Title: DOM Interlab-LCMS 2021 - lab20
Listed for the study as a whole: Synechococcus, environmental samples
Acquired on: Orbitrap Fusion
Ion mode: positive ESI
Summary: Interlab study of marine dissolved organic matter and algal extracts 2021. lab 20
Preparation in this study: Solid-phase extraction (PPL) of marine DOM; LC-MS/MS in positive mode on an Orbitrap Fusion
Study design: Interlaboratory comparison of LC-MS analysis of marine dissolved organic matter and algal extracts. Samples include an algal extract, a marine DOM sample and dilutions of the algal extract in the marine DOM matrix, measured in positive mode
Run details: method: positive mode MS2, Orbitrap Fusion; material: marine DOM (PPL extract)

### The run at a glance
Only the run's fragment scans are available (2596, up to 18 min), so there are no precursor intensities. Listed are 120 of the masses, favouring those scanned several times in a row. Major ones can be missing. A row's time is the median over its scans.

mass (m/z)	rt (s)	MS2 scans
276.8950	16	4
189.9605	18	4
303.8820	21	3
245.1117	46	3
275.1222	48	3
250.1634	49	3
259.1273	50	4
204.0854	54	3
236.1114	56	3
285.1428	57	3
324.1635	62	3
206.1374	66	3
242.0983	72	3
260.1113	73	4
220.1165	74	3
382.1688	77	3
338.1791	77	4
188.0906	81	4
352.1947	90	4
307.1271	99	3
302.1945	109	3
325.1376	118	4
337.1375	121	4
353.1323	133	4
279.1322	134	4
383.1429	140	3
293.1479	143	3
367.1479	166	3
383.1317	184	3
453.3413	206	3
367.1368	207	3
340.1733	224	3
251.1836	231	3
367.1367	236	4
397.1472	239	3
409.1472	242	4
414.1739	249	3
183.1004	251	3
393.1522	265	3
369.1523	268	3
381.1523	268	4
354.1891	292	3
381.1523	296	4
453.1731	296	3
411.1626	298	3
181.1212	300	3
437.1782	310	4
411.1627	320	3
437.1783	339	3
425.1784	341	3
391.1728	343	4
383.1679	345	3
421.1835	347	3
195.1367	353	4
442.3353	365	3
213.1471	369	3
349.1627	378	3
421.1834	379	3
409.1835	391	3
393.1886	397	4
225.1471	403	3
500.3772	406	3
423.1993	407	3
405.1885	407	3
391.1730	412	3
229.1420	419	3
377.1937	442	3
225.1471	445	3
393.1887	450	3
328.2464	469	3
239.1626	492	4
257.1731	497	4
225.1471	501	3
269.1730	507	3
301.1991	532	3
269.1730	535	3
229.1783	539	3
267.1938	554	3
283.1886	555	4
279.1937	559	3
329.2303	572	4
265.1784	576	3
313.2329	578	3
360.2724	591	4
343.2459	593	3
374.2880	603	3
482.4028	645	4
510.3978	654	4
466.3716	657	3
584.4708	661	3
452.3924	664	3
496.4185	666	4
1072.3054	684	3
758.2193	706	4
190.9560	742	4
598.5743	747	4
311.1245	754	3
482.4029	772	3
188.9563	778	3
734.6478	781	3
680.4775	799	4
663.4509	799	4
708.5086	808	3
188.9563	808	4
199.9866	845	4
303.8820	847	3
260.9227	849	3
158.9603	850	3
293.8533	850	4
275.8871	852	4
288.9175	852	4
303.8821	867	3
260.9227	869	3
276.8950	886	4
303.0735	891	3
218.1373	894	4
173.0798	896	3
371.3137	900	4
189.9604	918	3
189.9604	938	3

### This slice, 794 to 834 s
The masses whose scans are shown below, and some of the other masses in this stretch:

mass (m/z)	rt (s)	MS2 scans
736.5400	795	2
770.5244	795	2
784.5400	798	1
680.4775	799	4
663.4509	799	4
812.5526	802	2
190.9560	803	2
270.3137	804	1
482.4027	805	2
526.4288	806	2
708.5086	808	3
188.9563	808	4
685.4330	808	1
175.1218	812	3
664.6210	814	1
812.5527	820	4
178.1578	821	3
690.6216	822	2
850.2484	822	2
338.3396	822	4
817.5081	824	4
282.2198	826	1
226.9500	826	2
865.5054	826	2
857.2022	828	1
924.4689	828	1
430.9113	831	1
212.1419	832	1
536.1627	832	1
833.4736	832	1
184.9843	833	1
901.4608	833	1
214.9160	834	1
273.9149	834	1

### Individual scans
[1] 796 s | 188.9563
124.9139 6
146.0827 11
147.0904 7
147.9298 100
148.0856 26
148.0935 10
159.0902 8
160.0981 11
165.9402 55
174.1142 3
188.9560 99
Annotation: Unknown.

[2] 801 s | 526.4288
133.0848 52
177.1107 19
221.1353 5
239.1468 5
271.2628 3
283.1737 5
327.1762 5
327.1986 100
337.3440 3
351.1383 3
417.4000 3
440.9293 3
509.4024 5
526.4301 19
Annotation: Likely formula C27H56O8 ([M+NH4]+, ion C27H60NO8+). Estimated probability 0.88. Likely class: Organooxygen compounds.
Peak assignments:
  m/z 239.1468 C10H23O6+
  m/z 283.1737 C12H27O7+
  m/z 327.1986 C14H31O8+
  m/z 526.4301 C27H60NO8+ (precursor)

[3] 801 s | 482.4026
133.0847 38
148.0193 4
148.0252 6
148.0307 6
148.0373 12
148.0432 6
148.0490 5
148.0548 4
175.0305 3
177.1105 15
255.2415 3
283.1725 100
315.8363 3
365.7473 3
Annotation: Likely formula C25H52O7 ([M+NH4]+, ion C25H56NO7+). Estimated probability 0.88. Likely class: Organooxygen compounds. This scan alone may not settle the call.
Peak assignments:
  m/z 283.1725 C12H27O7+
Structure candidates for C25H52O7 [M+NH4]+, most likely first:
  CCCCCCCCCCCCCOCCOCCOCCOCCOCCOCCO, p=20%
  CCCCCCCCCCCC(C)OCCOCCOCCOCCOCCOCCO (in silico), p=9%
  not listed, p=71%

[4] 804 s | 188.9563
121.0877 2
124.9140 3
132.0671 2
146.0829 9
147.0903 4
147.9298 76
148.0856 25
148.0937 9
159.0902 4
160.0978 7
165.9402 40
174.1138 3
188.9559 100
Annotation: Unassigned.

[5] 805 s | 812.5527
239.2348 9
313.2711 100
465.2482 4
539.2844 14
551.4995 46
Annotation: [M+NH4]+ of SQDG 16:0_16:0, C41H78O12S (rule-based lipid annotation). Branching and the place of the chain on the backbone are not determined.
Peak assignments:
  m/z 239.2348 C16H31O+
  m/z 313.2711 C19H37O3+
  m/z 465.2482 C22H41O8S+
  m/z 539.2844 C25H47O10S+
  m/z 551.4995 C35H67O4+

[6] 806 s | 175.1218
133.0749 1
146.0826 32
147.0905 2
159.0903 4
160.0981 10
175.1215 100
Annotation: Likely formula C11H14N2 ([M+H]+, ion C11H15N2+). Estimated probability 0.91.
Peak assignments:
  m/z 146.0826 C9H10N2+•
  m/z 147.0905 C9H11N2+ (C2H4 lost)
  m/z 159.0903 C10H11N2+ (CH4 lost)
  m/z 160.0981 C10H12N2+•
  m/z 175.1215 C11H15N2+ (precursor)
Structure candidates, most likely first:
  6-methyl-2-propyl-1H-benzimidazole, CCCc1nc2ccc(C)cc2[nH]1 as [M+H]+, p=19%
  1-ethyl-2,3-dimethylbenzimidazol-3-ium, CCn1c(C)[n+](C)c2ccccc21 as [M]+, p=3%
  not listed, p=78%

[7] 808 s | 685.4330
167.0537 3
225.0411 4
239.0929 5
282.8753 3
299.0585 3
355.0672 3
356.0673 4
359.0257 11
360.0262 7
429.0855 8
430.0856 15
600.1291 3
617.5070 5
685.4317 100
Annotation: Likely siloxane background ion. Estimated probability 0.95.

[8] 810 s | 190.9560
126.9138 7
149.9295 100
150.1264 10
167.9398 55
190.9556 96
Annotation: Likely inorganic or metal-containing ion. Estimated probability 0.80.

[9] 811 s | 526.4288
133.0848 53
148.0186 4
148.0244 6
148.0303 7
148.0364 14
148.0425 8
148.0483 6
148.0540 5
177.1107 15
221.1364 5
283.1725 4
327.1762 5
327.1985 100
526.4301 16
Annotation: Likely formula C27H56O8 ([M+NH4]+, ion C27H60NO8+). Estimated probability 0.90. Likely class: Organooxygen compounds. This scan alone may not settle the call.
Peak assignments:
  m/z 327.1985 C14H31O8+
  m/z 526.4301 C27H60NO8+ (precursor)
Structure candidates for C27H56O8 [M+NH4]+, most likely first:
  CCCCCCCCCCCCCOCCOCCOCCOCCOCCOCCOCCO, p=15%
  CCCCCCCCCCCC(C)OCCOCCOCCOCCOCCOCCOCCO (in silico), p=8%
  not listed, p=77%

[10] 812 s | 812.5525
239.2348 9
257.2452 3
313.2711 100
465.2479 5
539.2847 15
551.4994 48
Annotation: Level 3: SQDG 16:0_16:0 | C41H78O12S | [M+NH4]+. Branching and the place of the chain on the backbone are not determined.
Peak assignments:
  m/z 239.2348 C16H31O+
  m/z 313.2711 C19H37O3+
  m/z 465.2479 C22H41O8S+
  m/z 539.2847 C25H47O10S+
  m/z 551.4994 C35H67O4+

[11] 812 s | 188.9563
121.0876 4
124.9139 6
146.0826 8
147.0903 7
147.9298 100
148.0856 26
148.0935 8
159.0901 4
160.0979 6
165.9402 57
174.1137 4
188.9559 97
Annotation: Unknown.

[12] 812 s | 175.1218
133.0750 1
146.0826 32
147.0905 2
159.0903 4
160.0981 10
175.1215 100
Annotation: Likely formula C11H14N2 ([M+H]+, ion C11H15N2+). Estimated probability 0.91.
Peak assignments:
  m/z 146.0826 C9H10N2+•
  m/z 147.0905 C9H11N2+ (C2H4 lost)
  m/z 159.0903 C10H11N2+ (CH4 lost)
  m/z 160.0981 C10H12N2+•
  m/z 175.1215 C11H15N2+ (precursor)
Structure candidates, most likely first:
  6-methyl-2-propyl-1H-benzimidazole, CCCc1nc2ccc(C)cc2[nH]1 as [M+H]+, p=19%
  1-ethyl-2,3-dimethylbenzimidazol-3-ium, CCn1c(C)[n+](C)c2ccccc21 as [M]+, p=3%
  not listed, p=78%

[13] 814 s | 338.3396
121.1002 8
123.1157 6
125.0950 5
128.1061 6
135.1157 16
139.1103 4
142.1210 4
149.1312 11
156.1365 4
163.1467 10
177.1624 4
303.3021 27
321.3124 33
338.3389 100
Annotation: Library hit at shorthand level: FA 22:1 amide | C22H43NO | [M+H]+.
Peak assignments:
  m/z 121.1002 C9H13+
  m/z 123.1157 C9H15+
  m/z 128.1061 C7H14NO+
  m/z 135.1157 C10H15+
  m/z 139.1103 C9H15O+
  m/z 142.1210 C8H16NO+
  m/z 149.1312 C11H17+
  m/z 156.1365 C9H18NO+
  m/z 163.1467 C12H19+
  m/z 177.1624 C13H21+
  m/z 303.3021 C22H39+ (H2O + NH3 lost)
  m/z 321.3124 C22H41O+ (NH3 lost)
  m/z 338.3389 C22H44NO+ (precursor)

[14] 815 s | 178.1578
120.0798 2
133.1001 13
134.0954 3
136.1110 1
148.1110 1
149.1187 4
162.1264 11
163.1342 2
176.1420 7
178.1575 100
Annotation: Likely formula C12H19N ([M+H]+, ion C12H20N+). Estimated probability 0.97. Likely class: Benzene and substituted derivatives.
Peak assignments:
  m/z 120.0798 C8H10N+ (C4H10 lost)
  m/z 133.1001 C10H13+ (C2H7N lost)
  m/z 134.0954 C9H12N+ (C3H8 lost)
  m/z 136.1110 C9H14N+ (C3H6 lost)
  m/z 148.1110 C10H14N+ (C2H6 lost)
  m/z 149.1187 C10H15N+•
  m/z 162.1264 C11H16N+ (CH4 lost)
  m/z 163.1342 C11H17N+•
  m/z 178.1575 C12H20N+ (precursor)
Structure candidates for C12H19N [M+H]+, most likely first:
  2,6-Diisopropylaniline, CC(C)c1cccc(C(C)C)c1N, p=30%
  not listed, p=70%

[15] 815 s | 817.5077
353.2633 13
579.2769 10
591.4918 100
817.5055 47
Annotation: A weak lead: SQDG 32:0, C41H78O12S, [M+Na]+. Estimated probability 0.62.
Peak assignments:
  m/z 353.2633 C19H38NaO4+
  m/z 579.2769 C25H48NaO11S+
  m/z 591.4918 C35H68NaO5+
  m/z 817.5055 C41H78NaO12S+ (precursor)

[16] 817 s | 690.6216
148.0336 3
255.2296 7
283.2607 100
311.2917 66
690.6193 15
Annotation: Formula candidates: C40H84NO7+, score 0.19.

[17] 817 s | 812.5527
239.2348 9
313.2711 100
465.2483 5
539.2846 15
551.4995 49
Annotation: The fragments point to sulfoquinovosyldiacylglycerol: SQDG 16:0_16:0, C41H78O12S, [M+NH4]+.
Peak assignments:
  m/z 239.2348 C16H31O+
  m/z 313.2711 C19H37O3+
  m/z 465.2483 C22H41O8S+
  m/z 539.2846 C25H47O10S+
  m/z 551.4995 C35H67O4+

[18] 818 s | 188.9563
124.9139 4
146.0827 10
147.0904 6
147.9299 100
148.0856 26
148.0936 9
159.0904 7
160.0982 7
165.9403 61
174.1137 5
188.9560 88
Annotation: No annotation.

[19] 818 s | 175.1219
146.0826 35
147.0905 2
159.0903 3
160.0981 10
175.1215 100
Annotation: Likely formula C11H14N2 ([M+H]+, ion C11H15N2+). Estimated probability 0.91.
Peak assignments:
  m/z 146.0826 C9H10N2+•
  m/z 147.0905 C9H11N2+ (C2H4 lost)
  m/z 159.0903 C10H11N2+ (CH4 lost)
  m/z 160.0981 C10H12N2+•
  m/z 175.1215 C11H15N2+ (precursor)
Structure candidates, most likely first:
  6-methyl-2-propyl-1H-benzimidazole, CCCc1nc2ccc(C)cc2[nH]1 as [M+H]+, p=19%
  1-ethyl-2,3-dimethylbenzimidazol-3-ium, CCn1c(C)[n+](C)c2ccccc21 as [M]+, p=3%
  not listed, p=78%

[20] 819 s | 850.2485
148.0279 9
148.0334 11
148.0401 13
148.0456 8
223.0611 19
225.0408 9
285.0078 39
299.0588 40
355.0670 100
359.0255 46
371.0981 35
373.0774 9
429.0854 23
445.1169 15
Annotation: Likely siloxane background ion. Estimated probability 0.95.

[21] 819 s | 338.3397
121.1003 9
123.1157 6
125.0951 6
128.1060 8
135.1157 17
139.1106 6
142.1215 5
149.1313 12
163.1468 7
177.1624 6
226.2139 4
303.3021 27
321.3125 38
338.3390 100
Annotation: Lipid FA 22:1 amide (C22H43NO, [M+H]+), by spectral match. (fatty acid amide).
Peak assignments:
  m/z 121.1003 C9H13+
  m/z 123.1157 C9H15+
  m/z 128.1060 C7H14NO+
  m/z 135.1157 C10H15+
  m/z 139.1106 C9H15O+
  m/z 142.1215 C8H16NO+
  m/z 149.1313 C11H17+
  m/z 163.1468 C12H19+
  m/z 177.1624 C13H21+
  m/z 226.2139 C14H28NO+
  m/z 303.3021 C22H39+ (H2O + NH3 lost)
  m/z 321.3125 C22H41O+ (NH3 lost)
  m/z 338.3390 C22H44NO+ (precursor)

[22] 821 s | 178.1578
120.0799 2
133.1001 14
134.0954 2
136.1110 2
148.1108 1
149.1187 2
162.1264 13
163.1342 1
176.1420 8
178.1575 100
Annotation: Likely formula C12H19N ([M+H]+, ion C12H20N+). Estimated probability 0.98. Likely class: Benzene and substituted derivatives.
Peak assignments:
  m/z 120.0799 C8H10N+ (C4H10 lost)
  m/z 133.1001 C10H13+ (C2H7N lost)
  m/z 134.0954 C9H12N+ (C3H8 lost)
  m/z 136.1110 C9H14N+ (C3H6 lost)
  m/z 148.1108 C10H14N+ (C2H6 lost)
  m/z 149.1187 C10H15N+•
  m/z 162.1264 C11H16N+ (CH4 lost)
  m/z 178.1575 C12H20N+ (precursor)
Structure candidates for C12H19N [M+H]+, most likely first:
  2,6-Diisopropylaniline, CC(C)c1cccc(C(C)C)c1N, p=31%
  not listed, p=69%

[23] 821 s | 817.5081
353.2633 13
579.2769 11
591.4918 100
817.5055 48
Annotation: A weak lead: SQDG 32:0, C41H78O12S, [M+Na]+. Estimated probability 0.62.
Peak assignments:
  m/z 353.2633 C19H38NaO4+
  m/z 579.2769 C25H48NaO11S+
  m/z 591.4918 C35H68NaO5+
  m/z 817.5055 C41H78NaO12S+ (precursor)

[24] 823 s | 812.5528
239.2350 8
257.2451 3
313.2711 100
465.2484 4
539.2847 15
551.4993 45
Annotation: Lipid: SQDG 16:0_16:0 (C41H78O12S, [M+NH4]+). The spectrum gives chain length, not branching or attachment site.
Peak assignments:
  m/z 239.2350 C16H31O+
  m/z 313.2711 C19H37O3+
  m/z 465.2484 C22H41O8S+
  m/z 539.2847 C25H47O10S+
  m/z 551.4993 C35H67O4+

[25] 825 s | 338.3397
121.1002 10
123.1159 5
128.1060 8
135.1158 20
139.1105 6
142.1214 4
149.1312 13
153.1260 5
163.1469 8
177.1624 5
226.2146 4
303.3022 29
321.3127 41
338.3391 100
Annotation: C22H43NO, seen as [M+H]+: FA 22:1 amide.
Peak assignments:
  m/z 121.1002 C9H13+
  m/z 123.1159 C9H15+
  m/z 128.1060 C7H14NO+
  m/z 135.1158 C10H15+
  m/z 139.1105 C9H15O+
  m/z 142.1214 C8H16NO+
  m/z 149.1312 C11H17+
  m/z 153.1260 C10H17O+
  m/z 163.1469 C12H19+
  m/z 177.1624 C13H21+
  m/z 226.2146 C14H28NO+
  m/z 303.3022 C22H39+ (H2O + NH3 lost)
  m/z 321.3127 C22H41O+ (NH3 lost)
  m/z 338.3391 C22H44NO+ (precursor)

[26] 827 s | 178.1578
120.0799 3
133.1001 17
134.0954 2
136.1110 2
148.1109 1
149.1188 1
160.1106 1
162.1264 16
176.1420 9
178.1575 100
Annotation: Likely formula C12H19N ([M+H]+, ion C12H20N+). Estimated probability 0.98. Likely class: Benzene and substituted derivatives.
Peak assignments:
  m/z 120.0799 C8H10N+ (C4H10 lost)
  m/z 133.1001 C10H13+ (C2H7N lost)
  m/z 134.0954 C9H12N+ (C3H8 lost)
  m/z 136.1110 C9H14N+ (C3H6 lost)
  m/z 148.1109 C10H14N+ (C2H6 lost)
  m/z 162.1264 C11H16N+ (CH4 lost)
  m/z 178.1575 C12H20N+ (precursor)
Structure candidates for C12H19N [M+H]+, most likely first:
  2,6-Diisopropylaniline, CC(C)c1cccc(C(C)C)c1N, p=31%
  not listed, p=69%

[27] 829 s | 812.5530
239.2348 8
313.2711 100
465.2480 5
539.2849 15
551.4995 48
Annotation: Lipid: SQDG 16:0_16:0 (C41H78O12S, [M+NH4]+).
Peak assignments:
  m/z 239.2348 C16H31O+
  m/z 313.2711 C19H37O3+
  m/z 465.2480 C22H41O8S+
  m/z 539.2849 C25H47O10S+
  m/z 551.4995 C35H67O4+

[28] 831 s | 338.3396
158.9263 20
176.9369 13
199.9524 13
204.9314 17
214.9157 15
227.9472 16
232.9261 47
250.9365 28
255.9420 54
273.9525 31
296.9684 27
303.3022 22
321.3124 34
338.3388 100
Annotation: Composition C22H44NO+; not identified further. This scan alone may not settle the call. Some main peaks are unassigned, so the spectrum may be mixed.

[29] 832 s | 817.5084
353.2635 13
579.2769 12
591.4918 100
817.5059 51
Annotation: A weak lead: SQDG 32:0, C41H78O12S, [M+Na]+. Estimated probability 0.62.
Peak assignments:
  m/z 353.2635 C19H38NaO4+
  m/z 579.2769 C25H48NaO11S+
  m/z 817.5059 C41H78NaO12S+ (precursor)

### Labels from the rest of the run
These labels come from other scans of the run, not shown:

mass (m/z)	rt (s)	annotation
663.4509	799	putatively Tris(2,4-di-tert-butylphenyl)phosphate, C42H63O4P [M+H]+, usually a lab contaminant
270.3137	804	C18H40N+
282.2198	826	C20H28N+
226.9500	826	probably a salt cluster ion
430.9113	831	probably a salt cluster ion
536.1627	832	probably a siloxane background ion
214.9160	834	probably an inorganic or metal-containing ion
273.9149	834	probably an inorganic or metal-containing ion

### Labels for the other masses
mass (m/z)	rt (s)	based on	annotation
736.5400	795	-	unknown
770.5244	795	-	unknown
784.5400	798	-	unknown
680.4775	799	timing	probably [M+NH4]+ of the molecule that gives 663.4509 (putatively Tris(2,4-di-tert-butylphenyl)phosphate), usually a lab contaminant
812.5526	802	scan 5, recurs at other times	SQDG 16:0_16:0, C41H78O12S [M+NH4]+ (perhaps background, or a peak's tail)
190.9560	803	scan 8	probably an inorganic or metal-containing ion
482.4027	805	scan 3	probably C25H52O7 [M+NH4]+
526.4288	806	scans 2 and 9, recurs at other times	probably C27H56O8 [M+NH4]+ (perhaps background, or a peak's tail)
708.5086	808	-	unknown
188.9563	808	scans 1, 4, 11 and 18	unknown
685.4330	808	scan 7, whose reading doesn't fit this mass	unknown
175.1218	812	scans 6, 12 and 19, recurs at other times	probably C11H14N2 [M+H]+ (perhaps background, or a peak's tail)
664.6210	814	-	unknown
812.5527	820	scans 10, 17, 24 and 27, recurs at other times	SQDG 16:0_16:0, C41H78O12S [M+NH4]+ (perhaps background, or a peak's tail)
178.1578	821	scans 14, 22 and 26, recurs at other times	probably C12H19N [M+H]+ (perhaps background, or a peak's tail)
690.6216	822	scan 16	unknown
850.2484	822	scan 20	probably a siloxane background ion
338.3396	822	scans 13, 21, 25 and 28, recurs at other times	putatively FA 22:1 amide, C22H43NO [M+H]+, usually a lab contaminant (perhaps background, or a peak's tail)
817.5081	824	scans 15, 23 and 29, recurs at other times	tentatively SQDG 32:0, C41H78O12S [M+Na]+ (perhaps background, or a peak's tail)
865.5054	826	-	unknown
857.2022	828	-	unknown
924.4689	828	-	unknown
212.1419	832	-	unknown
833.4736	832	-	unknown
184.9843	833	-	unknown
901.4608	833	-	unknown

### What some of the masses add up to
- At 799 s, 2 masses probably come from one molecule, putatively Tris(2,4-di-tert-butylphenyl)phosphate (C42H63O4P), usually a lab contaminant: 663.4509 [M+H]+ and 680.4775 [M+NH4]+.